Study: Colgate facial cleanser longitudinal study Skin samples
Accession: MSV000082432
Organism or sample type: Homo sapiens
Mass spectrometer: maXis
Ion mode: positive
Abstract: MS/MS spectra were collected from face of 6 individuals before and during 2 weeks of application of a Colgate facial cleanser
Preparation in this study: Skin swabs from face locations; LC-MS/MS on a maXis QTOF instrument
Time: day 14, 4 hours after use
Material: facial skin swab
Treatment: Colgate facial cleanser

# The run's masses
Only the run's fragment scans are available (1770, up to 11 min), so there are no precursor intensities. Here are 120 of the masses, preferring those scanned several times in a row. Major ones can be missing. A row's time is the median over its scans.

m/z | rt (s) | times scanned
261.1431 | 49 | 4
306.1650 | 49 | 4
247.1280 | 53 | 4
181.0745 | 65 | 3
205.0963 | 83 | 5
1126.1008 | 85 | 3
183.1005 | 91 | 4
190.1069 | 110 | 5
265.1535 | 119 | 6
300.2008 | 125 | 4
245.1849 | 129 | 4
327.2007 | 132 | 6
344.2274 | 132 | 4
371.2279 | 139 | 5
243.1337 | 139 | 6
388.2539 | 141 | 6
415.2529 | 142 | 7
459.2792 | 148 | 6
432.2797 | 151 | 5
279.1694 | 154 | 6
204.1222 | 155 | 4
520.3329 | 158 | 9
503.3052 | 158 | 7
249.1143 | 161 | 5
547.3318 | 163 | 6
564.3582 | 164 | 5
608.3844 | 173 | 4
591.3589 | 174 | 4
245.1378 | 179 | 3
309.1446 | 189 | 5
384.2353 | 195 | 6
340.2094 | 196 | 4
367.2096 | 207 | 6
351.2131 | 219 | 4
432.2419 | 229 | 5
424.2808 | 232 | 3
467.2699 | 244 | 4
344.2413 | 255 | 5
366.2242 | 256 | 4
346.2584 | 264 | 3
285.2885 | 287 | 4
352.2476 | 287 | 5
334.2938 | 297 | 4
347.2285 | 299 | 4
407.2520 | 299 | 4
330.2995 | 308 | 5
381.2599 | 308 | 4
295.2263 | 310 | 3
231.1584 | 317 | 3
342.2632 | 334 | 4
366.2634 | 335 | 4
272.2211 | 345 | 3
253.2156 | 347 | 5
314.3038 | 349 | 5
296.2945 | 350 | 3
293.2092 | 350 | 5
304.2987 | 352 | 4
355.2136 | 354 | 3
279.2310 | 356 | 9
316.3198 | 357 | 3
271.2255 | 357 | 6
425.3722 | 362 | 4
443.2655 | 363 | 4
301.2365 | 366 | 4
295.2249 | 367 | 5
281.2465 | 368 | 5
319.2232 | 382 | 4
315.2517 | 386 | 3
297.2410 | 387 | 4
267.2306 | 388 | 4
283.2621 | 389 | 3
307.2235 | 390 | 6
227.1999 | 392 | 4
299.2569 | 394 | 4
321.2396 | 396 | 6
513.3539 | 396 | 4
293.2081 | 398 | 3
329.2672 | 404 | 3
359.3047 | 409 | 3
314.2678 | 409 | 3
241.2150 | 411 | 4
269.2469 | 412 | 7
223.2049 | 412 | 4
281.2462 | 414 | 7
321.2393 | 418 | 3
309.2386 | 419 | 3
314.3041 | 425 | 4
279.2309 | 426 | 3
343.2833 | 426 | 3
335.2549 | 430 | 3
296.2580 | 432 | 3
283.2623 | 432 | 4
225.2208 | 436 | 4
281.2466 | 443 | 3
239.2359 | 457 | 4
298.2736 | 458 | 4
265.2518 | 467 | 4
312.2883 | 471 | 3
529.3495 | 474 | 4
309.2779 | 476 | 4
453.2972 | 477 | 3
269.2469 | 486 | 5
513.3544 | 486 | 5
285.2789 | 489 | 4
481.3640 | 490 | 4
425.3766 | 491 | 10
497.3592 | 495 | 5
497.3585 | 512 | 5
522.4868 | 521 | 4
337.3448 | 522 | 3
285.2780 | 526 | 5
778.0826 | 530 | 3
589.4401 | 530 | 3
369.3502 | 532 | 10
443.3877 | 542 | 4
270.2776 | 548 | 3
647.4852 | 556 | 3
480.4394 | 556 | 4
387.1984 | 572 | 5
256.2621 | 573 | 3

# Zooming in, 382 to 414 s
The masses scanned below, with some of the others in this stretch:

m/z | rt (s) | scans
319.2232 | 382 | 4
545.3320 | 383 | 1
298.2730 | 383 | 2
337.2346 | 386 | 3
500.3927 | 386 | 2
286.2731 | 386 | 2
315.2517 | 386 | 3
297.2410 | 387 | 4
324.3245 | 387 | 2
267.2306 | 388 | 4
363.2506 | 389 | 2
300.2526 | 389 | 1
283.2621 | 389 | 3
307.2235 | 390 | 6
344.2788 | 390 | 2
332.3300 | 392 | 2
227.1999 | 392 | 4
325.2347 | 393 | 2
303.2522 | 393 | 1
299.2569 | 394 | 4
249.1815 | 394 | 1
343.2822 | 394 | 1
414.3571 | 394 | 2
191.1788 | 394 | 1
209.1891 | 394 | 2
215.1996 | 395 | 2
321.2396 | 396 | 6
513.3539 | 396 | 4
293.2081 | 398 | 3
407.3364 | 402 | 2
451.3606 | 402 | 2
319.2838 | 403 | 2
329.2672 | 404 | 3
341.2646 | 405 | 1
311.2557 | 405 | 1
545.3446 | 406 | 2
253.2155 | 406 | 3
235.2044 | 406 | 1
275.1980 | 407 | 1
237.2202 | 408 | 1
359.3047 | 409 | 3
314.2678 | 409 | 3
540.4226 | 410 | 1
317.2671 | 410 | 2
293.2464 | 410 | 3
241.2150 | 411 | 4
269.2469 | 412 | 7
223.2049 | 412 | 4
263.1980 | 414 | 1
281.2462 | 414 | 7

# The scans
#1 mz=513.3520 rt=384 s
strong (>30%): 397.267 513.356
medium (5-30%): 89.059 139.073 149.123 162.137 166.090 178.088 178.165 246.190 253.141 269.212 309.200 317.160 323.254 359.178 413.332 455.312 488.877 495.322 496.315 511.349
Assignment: By mass alone: 89.059 C4H9O2+. Possible markers: 89.059 (polyethylene glycol unit).

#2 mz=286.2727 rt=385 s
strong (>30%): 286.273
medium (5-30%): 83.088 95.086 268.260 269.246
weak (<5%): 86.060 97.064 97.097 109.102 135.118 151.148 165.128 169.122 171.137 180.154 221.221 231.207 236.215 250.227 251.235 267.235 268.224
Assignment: Tentatively Pentadecanoyl Ethanolamide, CCCCCCCCCCCCCCC(=O)NCCO or a related isomer (C17H35NO2, [M+H]+).

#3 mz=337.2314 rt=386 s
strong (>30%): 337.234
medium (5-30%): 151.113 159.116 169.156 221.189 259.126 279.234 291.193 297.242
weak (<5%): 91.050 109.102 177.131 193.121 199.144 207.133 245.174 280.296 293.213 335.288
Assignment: Tentatively the lipid MG 15:1 (C18H34O4, [M+Na]+). This ion alone may not settle the call.
Fragment ions: 109.102: C8H13+; 151.113: C10H15O+; 159.116: C12H15+; 193.121: C10H18NaO2+; 245.174: C13H25O4+ (C5H9Na lost); 291.193: C16H28NaO3+ (C2H6O lost); 297.242: C18H33O3+ (HNaO lost); 337.234: C18H34NaO4+ precursor

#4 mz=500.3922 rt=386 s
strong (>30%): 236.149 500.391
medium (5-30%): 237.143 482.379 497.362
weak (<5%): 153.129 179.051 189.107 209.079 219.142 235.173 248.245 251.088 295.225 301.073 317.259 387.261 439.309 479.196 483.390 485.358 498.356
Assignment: C28H54NO6+; most likely C28H53NO6 as [M+H]+. No structure assigned.
Fragment ions: 236.149: C10H22NO5+; 482.379: C28H52NO5+ (H2O lost); 500.391: C28H54NO6+ precursor

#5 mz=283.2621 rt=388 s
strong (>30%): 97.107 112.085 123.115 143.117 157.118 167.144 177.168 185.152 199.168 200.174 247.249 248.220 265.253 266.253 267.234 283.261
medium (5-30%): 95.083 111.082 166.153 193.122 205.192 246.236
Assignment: Ion formula C18H35O2+; adduct and structure open. Some main peaks are unassigned, so the spectrum may be mixed.

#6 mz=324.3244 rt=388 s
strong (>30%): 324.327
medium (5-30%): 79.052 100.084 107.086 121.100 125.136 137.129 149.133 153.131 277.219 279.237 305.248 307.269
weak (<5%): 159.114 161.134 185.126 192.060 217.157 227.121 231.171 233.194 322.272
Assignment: Tentative composition C21H42NO+. This scan alone may not settle the call.

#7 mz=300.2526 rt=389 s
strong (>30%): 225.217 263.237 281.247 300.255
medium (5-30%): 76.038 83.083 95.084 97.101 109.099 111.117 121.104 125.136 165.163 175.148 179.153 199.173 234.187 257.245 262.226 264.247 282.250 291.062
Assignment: Tentative composition C17H34NO3+.

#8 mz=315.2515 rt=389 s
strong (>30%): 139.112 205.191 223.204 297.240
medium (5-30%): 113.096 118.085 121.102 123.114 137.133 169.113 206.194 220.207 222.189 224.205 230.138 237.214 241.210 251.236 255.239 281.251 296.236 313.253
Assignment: Elutes with scan 3, and together they fit one molecule, C18H34O4, as [M+Na]+ there and [M+H]+ here. That would make the ion C18H35O4+.
Fragment ions: 113.096: C7H13O+; 121.102: C9H13+; 137.133: C10H17+; 139.112: C9H15O+; 223.204: C15H27O+ (C3H8O3 lost); 251.236: C17H31O+ (CH2O2 + H2O lost); 297.240: C18H33O3+ (H2O lost)

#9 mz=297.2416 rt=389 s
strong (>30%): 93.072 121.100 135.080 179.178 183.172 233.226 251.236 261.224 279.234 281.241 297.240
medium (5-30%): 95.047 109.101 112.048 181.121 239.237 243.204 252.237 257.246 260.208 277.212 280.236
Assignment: Ion formula C18H33O3+; adduct and structure open.

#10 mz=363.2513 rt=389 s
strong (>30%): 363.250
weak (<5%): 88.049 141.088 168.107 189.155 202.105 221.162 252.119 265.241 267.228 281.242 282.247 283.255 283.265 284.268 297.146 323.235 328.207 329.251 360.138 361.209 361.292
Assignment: Tentative composition C22H35O4+. This scan alone may not settle the call.

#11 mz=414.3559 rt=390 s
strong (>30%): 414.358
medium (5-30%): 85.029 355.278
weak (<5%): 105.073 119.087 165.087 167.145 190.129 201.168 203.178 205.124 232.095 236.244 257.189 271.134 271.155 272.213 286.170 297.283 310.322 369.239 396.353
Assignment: Tentative composition C24H48NO4+.

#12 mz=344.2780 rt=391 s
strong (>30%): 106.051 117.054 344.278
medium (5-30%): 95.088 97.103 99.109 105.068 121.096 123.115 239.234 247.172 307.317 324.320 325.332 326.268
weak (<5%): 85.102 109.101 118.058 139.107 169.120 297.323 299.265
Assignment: Ion formula C19H38NO4+; adduct and structure open. This scan alone may not settle the call.
Fragment ions: 85.102: C6H13+; 106.051: C3H8NO3+; 109.101: C8H13+; 117.054: C5H9O3+; 326.268: C19H36NO3+ (H2O lost); 344.278: C19H38NO4+ precursor

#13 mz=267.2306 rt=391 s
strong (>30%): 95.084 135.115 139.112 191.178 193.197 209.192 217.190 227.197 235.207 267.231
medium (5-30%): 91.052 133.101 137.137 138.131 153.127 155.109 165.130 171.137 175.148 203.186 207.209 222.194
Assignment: Tentatively the lipid FA 16:2 methyl ester (C17H30O2, [M+H]+).

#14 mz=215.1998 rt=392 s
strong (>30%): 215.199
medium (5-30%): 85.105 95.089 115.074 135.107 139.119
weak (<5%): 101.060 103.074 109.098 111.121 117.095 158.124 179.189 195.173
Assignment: C13H27O2+; most likely C13H26O2 as [M+H]+. No structure assigned.

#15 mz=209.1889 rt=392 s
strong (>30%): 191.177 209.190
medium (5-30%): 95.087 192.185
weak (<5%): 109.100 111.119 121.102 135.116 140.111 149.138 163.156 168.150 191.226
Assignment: Ion formula C14H25O+; adduct and structure open. This scan alone may not settle the call.

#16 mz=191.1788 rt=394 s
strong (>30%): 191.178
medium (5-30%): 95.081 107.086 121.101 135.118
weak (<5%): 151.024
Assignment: Ion formula C14H23+; adduct and structure open. May be an in-source fragment.
Fragment ions: 107.086: C8H11+ (C6H12 lost); 121.101: C9H13+ (C5H10 lost); 135.118: C10H15+ (C4H8 lost); 191.178: C14H23+ precursor

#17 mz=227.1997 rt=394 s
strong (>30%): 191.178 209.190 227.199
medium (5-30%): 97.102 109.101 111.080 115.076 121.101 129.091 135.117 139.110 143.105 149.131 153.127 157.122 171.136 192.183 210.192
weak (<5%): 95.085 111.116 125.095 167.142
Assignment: Ion formula C14H27O2+; adduct and structure open. Likely class: Lactones.
Fragment ions: 95.085: C7H11+; 97.102: C7H13+; 109.101: C8H13+; 111.080: C7H11O+; 111.116: C8H15+; 115.076: C6H11O2+; 121.101: C9H13+; 125.095: C8H13O+; 129.091: C7H13O2+ (C7H14 lost); 139.110: C9H15O+ (C5H12O lost); 143.105: C8H15O2+ (C6H12 lost); 149.131: C11H17+; 153.127: C10H17O+ (C4H10O lost); 157.122: C9H17O2+ (C5H10 lost); 167.142: C11H19O+ (C3H8O lost); 191.178: C14H23+ (2 H2O lost); 209.190: C14H25O+ (H2O lost); 227.199: C14H27O2+ precursor

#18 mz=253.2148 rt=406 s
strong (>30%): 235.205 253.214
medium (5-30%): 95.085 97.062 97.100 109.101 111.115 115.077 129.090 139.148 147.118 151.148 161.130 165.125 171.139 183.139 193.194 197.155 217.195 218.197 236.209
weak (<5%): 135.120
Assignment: Ion formula C16H29O2+; adduct and structure open.
Fragment ions: 95.085: C7H11+; 97.100: C7H13+; 109.101: C8H13+; 129.090: C7H13O2+; 139.148: C10H19+; 151.148: C11H19+; 193.194: C14H25+ (C2H4O2 lost); 197.155: C12H21O2+ (C4H8 lost); 217.195: C16H25+ (2 H2O lost); 235.205: C16H27O+ (H2O lost); 253.214: C16H29O2+ precursor

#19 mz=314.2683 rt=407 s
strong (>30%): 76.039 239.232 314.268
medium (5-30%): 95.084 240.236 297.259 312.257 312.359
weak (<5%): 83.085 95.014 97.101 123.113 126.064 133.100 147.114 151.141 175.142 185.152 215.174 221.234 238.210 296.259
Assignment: C18H36NO3+; most likely C18H35NO3 as [M+H]+. No structure assigned. This scan alone may not settle the call.
Possible structures for C18H35NO3 [M+H]+ (probability): N-palmitoylglycine, CCCCCCCCCCCCCCCC(=O)NCC(=O)O (0.27); other (0.73)
Fragment ions: 76.039: C2H6NO2+; 83.085: C6H11+; 97.101: C7H13+; 133.100: C10H13+; 185.152: C11H21O2+; 296.259: C18H34NO2+ (H2O lost); 314.268: C18H36NO3+ precursor

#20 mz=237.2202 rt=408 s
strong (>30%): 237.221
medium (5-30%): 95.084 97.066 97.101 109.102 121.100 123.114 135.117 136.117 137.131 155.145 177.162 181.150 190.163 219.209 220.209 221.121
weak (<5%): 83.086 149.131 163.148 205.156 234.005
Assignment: Ion formula C16H29O+; adduct and structure open. May be an in-source fragment.
Fragment ions: 83.086: C6H11+; 97.066: C6H9O+; 97.101: C7H13+; 121.100: C9H13+; 135.117: C10H15+; 137.131: C10H17+; 149.131: C11H17+ (C5H12O lost); 163.148: C12H19+ (C4H10O lost); 177.162: C13H21+ (C3H8O lost); 219.209: C16H27+ (H2O lost); 237.221: C16H29O+ precursor

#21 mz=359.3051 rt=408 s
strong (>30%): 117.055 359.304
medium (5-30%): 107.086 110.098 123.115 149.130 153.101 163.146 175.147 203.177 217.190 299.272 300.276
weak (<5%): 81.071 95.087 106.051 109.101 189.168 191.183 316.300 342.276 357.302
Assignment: Tentative composition C23H39N2O+. This scan alone may not settle the call.

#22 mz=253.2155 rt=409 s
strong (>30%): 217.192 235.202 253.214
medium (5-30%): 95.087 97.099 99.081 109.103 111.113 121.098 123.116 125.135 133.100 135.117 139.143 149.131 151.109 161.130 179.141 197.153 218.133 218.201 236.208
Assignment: Ion formula C16H29O2+; adduct and structure open. This scan alone may not settle the call.

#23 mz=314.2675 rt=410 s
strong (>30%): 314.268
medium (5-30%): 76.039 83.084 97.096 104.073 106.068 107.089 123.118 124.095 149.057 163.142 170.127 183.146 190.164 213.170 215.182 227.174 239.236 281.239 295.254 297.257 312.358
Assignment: C18H36NO3+; most likely C18H35NO3 as [M+H]+. No structure assigned.

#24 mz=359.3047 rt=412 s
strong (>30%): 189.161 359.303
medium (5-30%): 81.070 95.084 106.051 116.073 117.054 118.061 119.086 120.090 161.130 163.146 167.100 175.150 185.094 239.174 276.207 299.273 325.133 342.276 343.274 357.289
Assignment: Tentative composition C23H39N2O+. This scan alone may not settle the call.

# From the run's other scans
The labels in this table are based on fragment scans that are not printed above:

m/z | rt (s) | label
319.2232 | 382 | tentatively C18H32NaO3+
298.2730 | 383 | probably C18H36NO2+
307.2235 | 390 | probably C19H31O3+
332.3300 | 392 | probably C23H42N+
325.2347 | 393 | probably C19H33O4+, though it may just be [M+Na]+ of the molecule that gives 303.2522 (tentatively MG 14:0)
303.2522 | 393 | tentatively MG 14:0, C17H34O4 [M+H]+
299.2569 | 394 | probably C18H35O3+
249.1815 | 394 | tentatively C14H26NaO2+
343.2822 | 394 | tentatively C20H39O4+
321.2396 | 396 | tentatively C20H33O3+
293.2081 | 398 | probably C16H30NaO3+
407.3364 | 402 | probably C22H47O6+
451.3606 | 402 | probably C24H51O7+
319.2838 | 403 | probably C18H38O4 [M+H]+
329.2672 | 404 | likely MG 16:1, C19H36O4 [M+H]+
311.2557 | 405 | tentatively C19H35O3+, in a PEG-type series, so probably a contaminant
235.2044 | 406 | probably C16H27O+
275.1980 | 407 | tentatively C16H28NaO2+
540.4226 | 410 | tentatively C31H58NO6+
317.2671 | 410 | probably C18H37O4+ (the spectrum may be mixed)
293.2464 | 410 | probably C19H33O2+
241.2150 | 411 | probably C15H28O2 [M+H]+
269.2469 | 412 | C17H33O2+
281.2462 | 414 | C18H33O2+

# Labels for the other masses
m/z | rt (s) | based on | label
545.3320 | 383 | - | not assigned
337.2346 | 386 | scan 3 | tentatively MG 15:1, C18H34O4 [M+Na]+
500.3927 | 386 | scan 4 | probably C28H53NO6 [M+H]+
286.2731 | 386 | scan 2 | tentatively Pentadecanoyl Ethanolamide or an isomer, C17H35NO2 [M+H]+
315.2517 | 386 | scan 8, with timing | probably [M+H]+ of the molecule that gives 337.2346 (tentatively MG 15:1)
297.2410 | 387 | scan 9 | probably C18H33O3+
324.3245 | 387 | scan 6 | tentatively C21H42NO+
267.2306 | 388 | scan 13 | tentatively FA 16:2 methyl ester, C17H30O2 [M+H]+, though it lies in a PEG-type series
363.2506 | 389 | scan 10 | tentatively C22H35O4+
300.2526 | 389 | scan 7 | tentatively C17H34NO3+
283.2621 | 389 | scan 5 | probably C18H35O2+ (the spectrum may be mixed)
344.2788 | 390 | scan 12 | probably C19H38NO4+
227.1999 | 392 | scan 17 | C14H27O2+
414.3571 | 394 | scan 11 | tentatively C24H48NO4+
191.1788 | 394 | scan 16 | C14H23+
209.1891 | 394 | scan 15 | probably C14H25O+
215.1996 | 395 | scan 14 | probably C13H26O2 [M+H]+
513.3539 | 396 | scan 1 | not assigned
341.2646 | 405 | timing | probably [M+Na]+ of the molecule that gives 319.2838 (C18H38O4)
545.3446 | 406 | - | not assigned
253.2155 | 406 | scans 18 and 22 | C16H29O2+
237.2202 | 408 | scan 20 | C16H29O+
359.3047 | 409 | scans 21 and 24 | tentatively C23H39N2O+
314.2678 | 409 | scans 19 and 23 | probably C18H35NO3 [M+H]+
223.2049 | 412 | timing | probably [M+H-H2O]+ of the molecule that gives 241.2150 (C15H28O2)
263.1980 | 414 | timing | probably [M+Na]+ of the molecule that gives 241.2150 (C15H28O2)

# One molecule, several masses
- At 386 s, 2 masses probably come from one molecule, tentatively MG 15:1 (C18H34O4): 337.2346 [M+Na]+ and 315.2517 [M+H]+.
- At 403 s, 2 masses probably come from one molecule, C18H38O4: 319.2838 [M+H]+ and 341.2646 [M+Na]+.
- At 411 s, 3 masses probably come from one molecule, C15H28O2: 241.2150 [M+H]+, 263.1980 [M+Na]+ and 223.2049 [M+H-H2O]+.